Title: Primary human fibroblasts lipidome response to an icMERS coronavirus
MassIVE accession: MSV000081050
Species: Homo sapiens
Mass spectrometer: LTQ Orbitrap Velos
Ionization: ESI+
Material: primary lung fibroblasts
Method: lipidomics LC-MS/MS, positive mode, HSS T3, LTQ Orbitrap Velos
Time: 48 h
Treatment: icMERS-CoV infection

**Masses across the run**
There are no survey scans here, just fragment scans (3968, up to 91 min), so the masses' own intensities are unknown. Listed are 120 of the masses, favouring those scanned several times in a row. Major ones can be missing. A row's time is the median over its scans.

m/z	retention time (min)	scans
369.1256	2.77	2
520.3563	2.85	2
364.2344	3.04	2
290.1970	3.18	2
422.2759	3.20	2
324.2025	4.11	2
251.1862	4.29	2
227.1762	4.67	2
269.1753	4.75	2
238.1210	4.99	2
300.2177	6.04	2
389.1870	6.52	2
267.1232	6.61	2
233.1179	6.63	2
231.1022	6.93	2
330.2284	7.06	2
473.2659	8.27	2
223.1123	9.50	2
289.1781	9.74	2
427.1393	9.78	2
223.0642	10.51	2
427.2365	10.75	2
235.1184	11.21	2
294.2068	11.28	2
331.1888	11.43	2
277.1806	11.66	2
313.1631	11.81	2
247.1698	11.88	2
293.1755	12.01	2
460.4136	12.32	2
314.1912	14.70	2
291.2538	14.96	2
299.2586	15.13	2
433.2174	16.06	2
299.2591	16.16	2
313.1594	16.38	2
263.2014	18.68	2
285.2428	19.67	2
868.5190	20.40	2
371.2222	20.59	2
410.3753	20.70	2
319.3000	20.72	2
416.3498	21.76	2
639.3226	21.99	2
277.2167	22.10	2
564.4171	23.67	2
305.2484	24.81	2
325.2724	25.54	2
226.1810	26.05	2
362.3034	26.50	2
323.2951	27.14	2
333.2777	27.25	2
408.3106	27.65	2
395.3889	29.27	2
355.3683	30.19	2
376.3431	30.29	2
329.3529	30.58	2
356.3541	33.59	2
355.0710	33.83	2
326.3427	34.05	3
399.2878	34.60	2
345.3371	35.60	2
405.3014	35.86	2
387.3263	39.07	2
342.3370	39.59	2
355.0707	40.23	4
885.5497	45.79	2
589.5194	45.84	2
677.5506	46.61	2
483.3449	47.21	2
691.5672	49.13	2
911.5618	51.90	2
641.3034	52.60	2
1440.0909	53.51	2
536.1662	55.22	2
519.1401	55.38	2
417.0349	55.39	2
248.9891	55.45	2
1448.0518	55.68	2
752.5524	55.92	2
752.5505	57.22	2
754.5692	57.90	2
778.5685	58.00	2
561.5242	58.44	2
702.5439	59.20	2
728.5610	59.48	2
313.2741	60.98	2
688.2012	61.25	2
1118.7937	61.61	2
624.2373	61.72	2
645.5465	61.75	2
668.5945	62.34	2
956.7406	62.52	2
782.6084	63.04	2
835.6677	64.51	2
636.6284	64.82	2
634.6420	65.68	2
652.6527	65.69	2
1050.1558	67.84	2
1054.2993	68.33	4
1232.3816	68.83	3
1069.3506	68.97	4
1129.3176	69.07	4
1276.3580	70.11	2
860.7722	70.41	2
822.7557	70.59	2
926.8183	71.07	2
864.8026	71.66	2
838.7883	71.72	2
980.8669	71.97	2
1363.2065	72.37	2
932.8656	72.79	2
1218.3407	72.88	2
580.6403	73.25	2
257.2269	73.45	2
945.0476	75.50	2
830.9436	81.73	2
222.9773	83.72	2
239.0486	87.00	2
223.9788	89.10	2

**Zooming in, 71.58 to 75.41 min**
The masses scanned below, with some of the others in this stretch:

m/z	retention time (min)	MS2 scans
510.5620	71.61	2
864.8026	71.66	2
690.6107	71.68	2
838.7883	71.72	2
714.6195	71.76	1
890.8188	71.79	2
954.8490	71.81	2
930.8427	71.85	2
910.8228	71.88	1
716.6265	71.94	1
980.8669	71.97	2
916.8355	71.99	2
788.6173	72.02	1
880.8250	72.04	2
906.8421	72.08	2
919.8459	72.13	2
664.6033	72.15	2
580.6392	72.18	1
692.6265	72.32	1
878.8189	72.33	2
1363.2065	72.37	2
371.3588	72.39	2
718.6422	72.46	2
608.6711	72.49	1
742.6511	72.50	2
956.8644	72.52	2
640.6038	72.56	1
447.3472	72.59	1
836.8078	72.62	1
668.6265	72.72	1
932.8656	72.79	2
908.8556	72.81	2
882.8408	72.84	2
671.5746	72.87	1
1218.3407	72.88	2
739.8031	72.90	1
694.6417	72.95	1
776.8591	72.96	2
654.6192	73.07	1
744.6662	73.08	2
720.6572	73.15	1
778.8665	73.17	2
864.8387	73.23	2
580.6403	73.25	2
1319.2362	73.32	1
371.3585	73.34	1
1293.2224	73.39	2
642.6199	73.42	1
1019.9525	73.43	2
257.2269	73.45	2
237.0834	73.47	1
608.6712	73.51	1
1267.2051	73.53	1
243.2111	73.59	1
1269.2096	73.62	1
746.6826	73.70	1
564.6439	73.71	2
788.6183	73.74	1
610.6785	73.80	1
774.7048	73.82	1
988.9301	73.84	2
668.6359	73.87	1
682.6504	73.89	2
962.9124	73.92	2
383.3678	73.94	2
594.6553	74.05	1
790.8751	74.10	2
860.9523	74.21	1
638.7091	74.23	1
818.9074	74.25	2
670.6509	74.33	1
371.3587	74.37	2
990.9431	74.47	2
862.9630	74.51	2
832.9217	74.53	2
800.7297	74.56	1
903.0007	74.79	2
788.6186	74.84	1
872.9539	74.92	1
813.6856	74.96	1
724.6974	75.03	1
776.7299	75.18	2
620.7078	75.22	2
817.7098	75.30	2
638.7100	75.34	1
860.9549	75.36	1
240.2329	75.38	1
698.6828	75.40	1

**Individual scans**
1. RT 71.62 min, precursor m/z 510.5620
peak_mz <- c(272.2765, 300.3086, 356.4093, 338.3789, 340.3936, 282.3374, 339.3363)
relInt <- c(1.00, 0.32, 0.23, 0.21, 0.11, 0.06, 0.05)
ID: Best ion formula, uncertain: C34H72NO+. Some main peaks are unassigned, so the spectrum may be mixed.

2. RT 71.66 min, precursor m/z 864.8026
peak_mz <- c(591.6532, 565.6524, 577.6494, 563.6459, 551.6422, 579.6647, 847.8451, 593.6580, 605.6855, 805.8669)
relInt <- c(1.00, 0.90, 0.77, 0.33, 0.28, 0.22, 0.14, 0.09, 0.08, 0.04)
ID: Best ion formula, uncertain: C54H106NO6+. This scan alone may not settle the call.

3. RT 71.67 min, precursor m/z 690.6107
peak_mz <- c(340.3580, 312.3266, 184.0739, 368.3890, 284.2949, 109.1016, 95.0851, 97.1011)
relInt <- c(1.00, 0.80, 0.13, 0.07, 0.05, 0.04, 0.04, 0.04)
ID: Best ion formula, uncertain: C47H78NO2+. What was isolated is the M+2 isotope of that ion.

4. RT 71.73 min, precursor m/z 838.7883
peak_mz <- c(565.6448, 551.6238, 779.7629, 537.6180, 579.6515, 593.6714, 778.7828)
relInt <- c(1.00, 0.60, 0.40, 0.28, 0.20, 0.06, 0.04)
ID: Best ion formula, uncertain: C52H104NO6+. This scan alone may not settle the call.

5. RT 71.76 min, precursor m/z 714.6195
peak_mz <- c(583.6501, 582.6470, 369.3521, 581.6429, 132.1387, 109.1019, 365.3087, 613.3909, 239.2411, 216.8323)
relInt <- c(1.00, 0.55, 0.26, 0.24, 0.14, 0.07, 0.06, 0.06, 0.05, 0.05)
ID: Best ion formula, uncertain: C49H80NO2+. Some main peaks are unassigned, so the spectrum may be mixed.

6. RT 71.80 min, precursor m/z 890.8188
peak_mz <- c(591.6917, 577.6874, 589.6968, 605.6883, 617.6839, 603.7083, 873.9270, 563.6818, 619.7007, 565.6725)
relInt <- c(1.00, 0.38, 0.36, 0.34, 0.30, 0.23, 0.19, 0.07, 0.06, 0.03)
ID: Best ion formula, uncertain: C56H108NO6+. This scan alone may not settle the call.

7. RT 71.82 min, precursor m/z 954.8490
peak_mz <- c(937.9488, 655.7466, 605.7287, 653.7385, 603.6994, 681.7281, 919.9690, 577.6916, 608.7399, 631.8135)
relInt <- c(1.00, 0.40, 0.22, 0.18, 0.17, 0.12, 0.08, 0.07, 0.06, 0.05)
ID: Best ion formula, uncertain: C61H112NO6+. This scan alone may not settle the call.

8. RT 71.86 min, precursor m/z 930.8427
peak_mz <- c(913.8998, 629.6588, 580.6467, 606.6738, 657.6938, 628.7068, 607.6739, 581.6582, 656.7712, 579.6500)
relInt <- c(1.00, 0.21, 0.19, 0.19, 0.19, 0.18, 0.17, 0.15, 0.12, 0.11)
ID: Best ion formula, uncertain: C59H110NO6+. What was isolated is the M+2 isotope of that ion.

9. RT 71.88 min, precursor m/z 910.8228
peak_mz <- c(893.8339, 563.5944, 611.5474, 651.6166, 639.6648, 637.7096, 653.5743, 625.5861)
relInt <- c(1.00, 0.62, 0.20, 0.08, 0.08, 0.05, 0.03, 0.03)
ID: Best ion formula, uncertain: C59H108NO5+. This ion alone may not settle the call. Some main peaks are unassigned, so the spectrum may be mixed.

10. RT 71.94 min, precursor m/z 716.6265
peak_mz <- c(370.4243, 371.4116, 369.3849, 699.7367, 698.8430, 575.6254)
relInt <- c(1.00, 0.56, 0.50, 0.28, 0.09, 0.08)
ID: Best ion formula, uncertain: C49H80NO2+. What was isolated is the M+2 isotope of that ion.

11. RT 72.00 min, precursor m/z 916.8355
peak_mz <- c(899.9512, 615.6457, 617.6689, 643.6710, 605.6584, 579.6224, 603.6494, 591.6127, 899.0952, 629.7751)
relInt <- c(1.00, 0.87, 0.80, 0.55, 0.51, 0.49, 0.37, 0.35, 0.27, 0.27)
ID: Best ion formula, uncertain: C58H110NO6+.

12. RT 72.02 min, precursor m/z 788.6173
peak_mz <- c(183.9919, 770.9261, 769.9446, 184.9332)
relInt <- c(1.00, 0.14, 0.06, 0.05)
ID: Best ion formula, uncertain: C44H87NO8P+. This scan alone may not settle the call.
Assigned peaks:
  183.9919 = C7H5O4P+•

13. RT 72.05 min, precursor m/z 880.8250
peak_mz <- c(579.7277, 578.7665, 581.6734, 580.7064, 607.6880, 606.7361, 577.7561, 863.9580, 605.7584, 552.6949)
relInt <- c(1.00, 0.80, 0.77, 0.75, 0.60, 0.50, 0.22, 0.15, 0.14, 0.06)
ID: Best ion formula, uncertain: C55H108NO6+. What was isolated is the M+2 isotope of that ion.

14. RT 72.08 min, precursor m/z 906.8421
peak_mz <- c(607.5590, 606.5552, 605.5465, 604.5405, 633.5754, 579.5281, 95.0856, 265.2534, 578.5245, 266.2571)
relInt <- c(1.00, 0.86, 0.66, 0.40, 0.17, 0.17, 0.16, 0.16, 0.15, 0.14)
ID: The ion is C57H110NO6+. What was isolated is the M+2 isotope of that ion.

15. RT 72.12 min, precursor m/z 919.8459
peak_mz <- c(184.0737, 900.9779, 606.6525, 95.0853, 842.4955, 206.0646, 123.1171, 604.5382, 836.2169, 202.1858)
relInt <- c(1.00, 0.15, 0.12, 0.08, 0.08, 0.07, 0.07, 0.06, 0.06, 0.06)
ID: Fragments with one fitting formula: 123.1171 C9H15+, 95.0853 C7H11+. Formula: undetermined. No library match.

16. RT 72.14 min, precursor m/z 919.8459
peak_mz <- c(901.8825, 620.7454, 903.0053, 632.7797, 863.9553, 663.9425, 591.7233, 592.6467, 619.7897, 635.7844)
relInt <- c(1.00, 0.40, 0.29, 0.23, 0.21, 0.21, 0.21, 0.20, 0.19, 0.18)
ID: Best ion formula, uncertain: C57H111N2O6+. This ion alone may not settle the call.

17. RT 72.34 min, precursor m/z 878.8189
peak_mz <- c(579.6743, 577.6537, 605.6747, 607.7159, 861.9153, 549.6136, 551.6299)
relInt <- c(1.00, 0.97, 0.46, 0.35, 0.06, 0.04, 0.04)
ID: Best ion formula, uncertain: C55H108NO6+.

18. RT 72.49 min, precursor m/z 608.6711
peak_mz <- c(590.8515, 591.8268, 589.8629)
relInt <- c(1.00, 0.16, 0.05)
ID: Best ion formula, uncertain: C41H86NO+.

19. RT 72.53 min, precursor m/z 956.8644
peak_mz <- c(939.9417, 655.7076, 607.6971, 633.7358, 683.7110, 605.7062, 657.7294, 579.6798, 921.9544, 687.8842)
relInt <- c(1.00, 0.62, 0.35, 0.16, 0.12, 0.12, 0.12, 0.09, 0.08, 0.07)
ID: Best ion formula, uncertain: C61H114NO6+.

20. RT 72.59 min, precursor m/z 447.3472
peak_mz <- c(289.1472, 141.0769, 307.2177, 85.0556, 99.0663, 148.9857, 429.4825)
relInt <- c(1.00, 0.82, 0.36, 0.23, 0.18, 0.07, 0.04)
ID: Fragments with one fitting formula: 141.0769 C5H9N4O+, 99.0663 C3H7N4+. Formula: undetermined. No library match.

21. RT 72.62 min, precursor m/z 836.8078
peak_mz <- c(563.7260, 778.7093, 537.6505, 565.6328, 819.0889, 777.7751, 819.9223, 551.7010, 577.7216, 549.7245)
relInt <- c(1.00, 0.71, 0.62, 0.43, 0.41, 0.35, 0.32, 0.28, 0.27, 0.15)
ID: Best ion formula, uncertain: C53H106NO5+.

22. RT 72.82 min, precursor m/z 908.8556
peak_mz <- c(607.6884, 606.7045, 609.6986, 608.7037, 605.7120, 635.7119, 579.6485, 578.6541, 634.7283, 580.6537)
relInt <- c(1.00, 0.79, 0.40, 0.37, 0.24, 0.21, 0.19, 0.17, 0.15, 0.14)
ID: Best ion formula, uncertain: C57H112NO6+. What was isolated is the M+2 isotope of that ion.

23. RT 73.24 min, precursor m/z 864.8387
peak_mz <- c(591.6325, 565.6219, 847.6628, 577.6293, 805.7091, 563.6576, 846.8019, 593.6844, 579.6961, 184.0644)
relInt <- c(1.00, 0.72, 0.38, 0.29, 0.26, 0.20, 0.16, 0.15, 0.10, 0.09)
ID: Best ion formula, uncertain: C55H110NO5+.

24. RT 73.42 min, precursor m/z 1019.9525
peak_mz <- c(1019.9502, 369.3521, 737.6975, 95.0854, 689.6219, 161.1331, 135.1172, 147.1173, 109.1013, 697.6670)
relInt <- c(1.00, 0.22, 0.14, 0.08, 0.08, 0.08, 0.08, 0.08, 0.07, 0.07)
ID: Best ion formula, uncertain: C72H123O2+.
Possible structures for C72H122O2 [M+H]+ (probability):
  0.38 CC(C)CCCC(C)C1CCC2C3CC=C4CC(CCCCCCCCC=CCCCCCCCC(=O)OC5CCC6(C)C(=CCC7C6CCC6(C)C(C(C)CCCC(C)C)CCC76)C5)CCC4(C)C3CCC12C
  0.62 not listed
Assigned peaks:
  1019.9502 = precursor
  737.6975 = C54H89+
  697.6670 = C51H85+
  689.6219 = C48H81O2+
  369.3521 = C27H45+
  161.1331 = C12H17+
  147.1173 = C11H15+
  135.1172 = C10H15+
  109.1013 = C8H13+
  95.0854 = C7H11+

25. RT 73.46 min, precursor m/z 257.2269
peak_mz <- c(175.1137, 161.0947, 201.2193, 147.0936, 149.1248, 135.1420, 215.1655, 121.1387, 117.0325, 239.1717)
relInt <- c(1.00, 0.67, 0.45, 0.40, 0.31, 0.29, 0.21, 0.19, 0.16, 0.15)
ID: The ion is C19H29+. This scan alone may not settle the call. Some main peaks are unassigned, so the spectrum may be mixed.

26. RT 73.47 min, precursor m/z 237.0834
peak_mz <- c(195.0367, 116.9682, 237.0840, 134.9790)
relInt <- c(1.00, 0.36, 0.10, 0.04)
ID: Reads as inorganic or metal-containing ion.

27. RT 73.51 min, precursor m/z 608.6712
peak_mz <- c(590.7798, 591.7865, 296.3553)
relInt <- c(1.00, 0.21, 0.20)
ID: Best ion formula, uncertain: C41H86NO+.

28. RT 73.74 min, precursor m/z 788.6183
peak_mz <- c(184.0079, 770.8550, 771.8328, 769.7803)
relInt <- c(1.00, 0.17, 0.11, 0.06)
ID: Best ion formula, uncertain: C44H87NO8P+.

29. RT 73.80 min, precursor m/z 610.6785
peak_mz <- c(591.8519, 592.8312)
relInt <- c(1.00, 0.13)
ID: Reads as inorganic or metal-containing ion. This scan alone may not settle the call.

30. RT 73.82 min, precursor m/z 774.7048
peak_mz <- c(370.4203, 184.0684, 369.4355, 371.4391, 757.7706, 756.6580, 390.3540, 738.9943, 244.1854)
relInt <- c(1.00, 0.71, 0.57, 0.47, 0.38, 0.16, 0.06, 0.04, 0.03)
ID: Best ion formula, uncertain: C53H90NO2+. What was isolated is the M+2 isotope of that ion.

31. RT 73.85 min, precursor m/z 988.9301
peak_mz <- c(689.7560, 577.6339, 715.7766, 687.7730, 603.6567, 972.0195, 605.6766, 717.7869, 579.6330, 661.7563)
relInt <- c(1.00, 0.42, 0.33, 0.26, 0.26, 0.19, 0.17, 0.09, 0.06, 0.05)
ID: The ion is C63H122NO6+. This scan alone may not settle the call.

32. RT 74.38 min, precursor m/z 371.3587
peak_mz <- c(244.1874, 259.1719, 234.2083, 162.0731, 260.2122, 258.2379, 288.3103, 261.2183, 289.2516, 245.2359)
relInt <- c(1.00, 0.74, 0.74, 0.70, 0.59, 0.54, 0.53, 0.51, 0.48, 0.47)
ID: Best ion formula, uncertain: C27H45+. What was isolated is the M+2 isotope of that ion.

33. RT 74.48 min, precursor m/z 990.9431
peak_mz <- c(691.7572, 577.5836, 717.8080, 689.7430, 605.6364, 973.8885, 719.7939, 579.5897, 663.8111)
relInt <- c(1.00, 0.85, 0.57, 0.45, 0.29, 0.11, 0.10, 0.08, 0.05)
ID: Best ion formula, uncertain: C63H124NO6+.

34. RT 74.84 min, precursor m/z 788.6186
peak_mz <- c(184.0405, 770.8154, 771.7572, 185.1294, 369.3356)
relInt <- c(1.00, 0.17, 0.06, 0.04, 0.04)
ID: Probably PC 36:1, C44H86NO8P, as [M+H]+. This scan alone may not settle the call.
Assigned peaks:
  369.3356 = C23H45O3+
  184.0405 = C11H6NO2+

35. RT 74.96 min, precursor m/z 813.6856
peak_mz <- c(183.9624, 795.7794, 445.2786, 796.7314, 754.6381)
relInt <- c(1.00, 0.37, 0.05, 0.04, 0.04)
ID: Best ion formula, uncertain: C47H94N2O6P+. This scan alone may not settle the call. Some main peaks are unassigned, so the spectrum may be mixed.

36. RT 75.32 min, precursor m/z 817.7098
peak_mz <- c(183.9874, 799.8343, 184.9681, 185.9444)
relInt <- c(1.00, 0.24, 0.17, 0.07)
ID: Best ion formula, uncertain: C47H96N2O6P+. What was isolated is the M+2 isotope of that ion.

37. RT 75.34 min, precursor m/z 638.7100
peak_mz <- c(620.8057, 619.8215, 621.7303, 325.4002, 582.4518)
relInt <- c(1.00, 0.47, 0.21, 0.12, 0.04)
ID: Reads as inorganic or metal-containing ion.

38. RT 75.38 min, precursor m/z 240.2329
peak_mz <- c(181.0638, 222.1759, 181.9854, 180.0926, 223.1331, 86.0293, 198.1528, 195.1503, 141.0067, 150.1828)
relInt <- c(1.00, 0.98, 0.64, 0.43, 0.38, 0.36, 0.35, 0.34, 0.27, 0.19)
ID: Best ion formula, uncertain: C15H30NO+. Some main peaks are unassigned, so the spectrum may be mixed.

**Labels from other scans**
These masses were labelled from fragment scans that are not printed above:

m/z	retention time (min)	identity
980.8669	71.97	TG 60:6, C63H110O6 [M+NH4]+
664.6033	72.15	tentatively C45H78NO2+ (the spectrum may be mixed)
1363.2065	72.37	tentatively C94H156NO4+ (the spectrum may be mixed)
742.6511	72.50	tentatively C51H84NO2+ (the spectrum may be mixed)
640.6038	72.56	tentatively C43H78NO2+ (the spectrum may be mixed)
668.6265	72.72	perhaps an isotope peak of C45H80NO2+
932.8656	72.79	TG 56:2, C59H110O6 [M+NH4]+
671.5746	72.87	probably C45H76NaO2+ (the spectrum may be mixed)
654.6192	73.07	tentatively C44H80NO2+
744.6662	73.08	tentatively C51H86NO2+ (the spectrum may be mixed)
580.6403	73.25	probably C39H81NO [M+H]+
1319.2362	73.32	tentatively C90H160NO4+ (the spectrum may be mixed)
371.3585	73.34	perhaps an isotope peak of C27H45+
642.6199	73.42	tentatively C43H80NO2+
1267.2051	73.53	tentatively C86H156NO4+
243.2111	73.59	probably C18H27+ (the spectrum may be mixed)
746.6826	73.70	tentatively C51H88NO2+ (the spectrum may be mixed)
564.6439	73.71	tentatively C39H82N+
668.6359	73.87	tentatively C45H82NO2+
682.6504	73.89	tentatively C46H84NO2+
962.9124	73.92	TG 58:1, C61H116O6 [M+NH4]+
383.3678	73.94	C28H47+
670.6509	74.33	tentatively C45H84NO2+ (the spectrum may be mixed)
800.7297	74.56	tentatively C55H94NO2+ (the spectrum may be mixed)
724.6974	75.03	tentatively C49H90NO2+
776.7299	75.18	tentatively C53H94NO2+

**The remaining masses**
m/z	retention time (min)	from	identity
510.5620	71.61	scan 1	tentatively C34H72NO+ (the spectrum may be mixed)
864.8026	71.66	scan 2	tentatively C54H106NO6+
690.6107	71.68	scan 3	perhaps an isotope peak of C47H78NO2+
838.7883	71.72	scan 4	tentatively C52H104NO6+
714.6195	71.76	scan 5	tentatively C49H80NO2+ (the spectrum may be mixed)
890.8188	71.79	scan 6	tentatively C56H108NO6+
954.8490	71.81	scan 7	tentatively C61H112NO6+
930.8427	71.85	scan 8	perhaps an isotope peak of C59H110NO6+
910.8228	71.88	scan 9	tentatively C59H108NO5+ (the spectrum may be mixed)
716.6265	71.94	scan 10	perhaps an isotope peak of C49H80NO2+
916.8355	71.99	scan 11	tentatively C58H110NO6+
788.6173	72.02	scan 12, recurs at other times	tentatively C44H87NO8P+ (perhaps background, or a peak's tail)
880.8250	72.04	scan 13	perhaps an isotope peak of C55H108NO6+
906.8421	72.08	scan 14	perhaps an isotope peak of C57H110NO6+
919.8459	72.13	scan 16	tentatively C57H111N2O6+
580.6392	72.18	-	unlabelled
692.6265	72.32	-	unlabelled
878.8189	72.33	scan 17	tentatively C55H108NO6+
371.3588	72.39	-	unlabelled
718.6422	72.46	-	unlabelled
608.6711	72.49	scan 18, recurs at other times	tentatively C41H86NO+ (perhaps background, or a peak's tail)
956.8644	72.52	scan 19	tentatively C61H114NO6+
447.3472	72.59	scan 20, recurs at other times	unlabelled (perhaps background, or a peak's tail)
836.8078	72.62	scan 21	tentatively C53H106NO5+
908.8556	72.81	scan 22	perhaps an isotope peak of C57H112NO6+
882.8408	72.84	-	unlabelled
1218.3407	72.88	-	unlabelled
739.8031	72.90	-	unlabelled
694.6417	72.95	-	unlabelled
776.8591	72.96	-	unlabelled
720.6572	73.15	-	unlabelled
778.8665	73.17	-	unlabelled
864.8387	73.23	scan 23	tentatively C55H110NO5+
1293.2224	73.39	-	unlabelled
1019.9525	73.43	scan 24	tentatively C72H123O2+
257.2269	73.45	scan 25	probably C19H29+ (the spectrum may be mixed)
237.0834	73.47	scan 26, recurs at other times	probably an inorganic or metal-containing ion (perhaps background, or a peak's tail)
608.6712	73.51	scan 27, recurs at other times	tentatively C41H86NO+ (perhaps background, or a peak's tail)
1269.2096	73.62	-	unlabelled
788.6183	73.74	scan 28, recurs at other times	tentatively C44H87NO8P+ (perhaps background, or a peak's tail)
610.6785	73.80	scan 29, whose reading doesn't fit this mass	unlabelled
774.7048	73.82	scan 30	perhaps an isotope peak of C53H90NO2+
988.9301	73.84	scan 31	probably C63H122NO6+
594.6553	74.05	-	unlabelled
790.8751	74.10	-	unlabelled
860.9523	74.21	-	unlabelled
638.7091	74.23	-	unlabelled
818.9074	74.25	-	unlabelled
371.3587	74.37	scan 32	perhaps an isotope peak of C27H45+
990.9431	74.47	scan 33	tentatively C63H124NO6+
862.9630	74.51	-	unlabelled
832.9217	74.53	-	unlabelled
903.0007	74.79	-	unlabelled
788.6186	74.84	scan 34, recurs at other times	likely PC 36:1, C44H86NO8P [M+H]+ (perhaps background, or a peak's tail)
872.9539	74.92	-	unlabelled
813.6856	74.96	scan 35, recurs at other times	tentatively C47H94N2O6P+ (the spectrum may be mixed) (perhaps background, or a peak's tail)
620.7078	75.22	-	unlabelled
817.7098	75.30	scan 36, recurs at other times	perhaps an isotope peak of C47H96N2O6P+ (perhaps background, or a peak's tail)
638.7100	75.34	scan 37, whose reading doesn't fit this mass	unlabelled
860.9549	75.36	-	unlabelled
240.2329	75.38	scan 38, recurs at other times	tentatively C15H30NO+ (the spectrum may be mixed) (perhaps background, or a peak's tail)
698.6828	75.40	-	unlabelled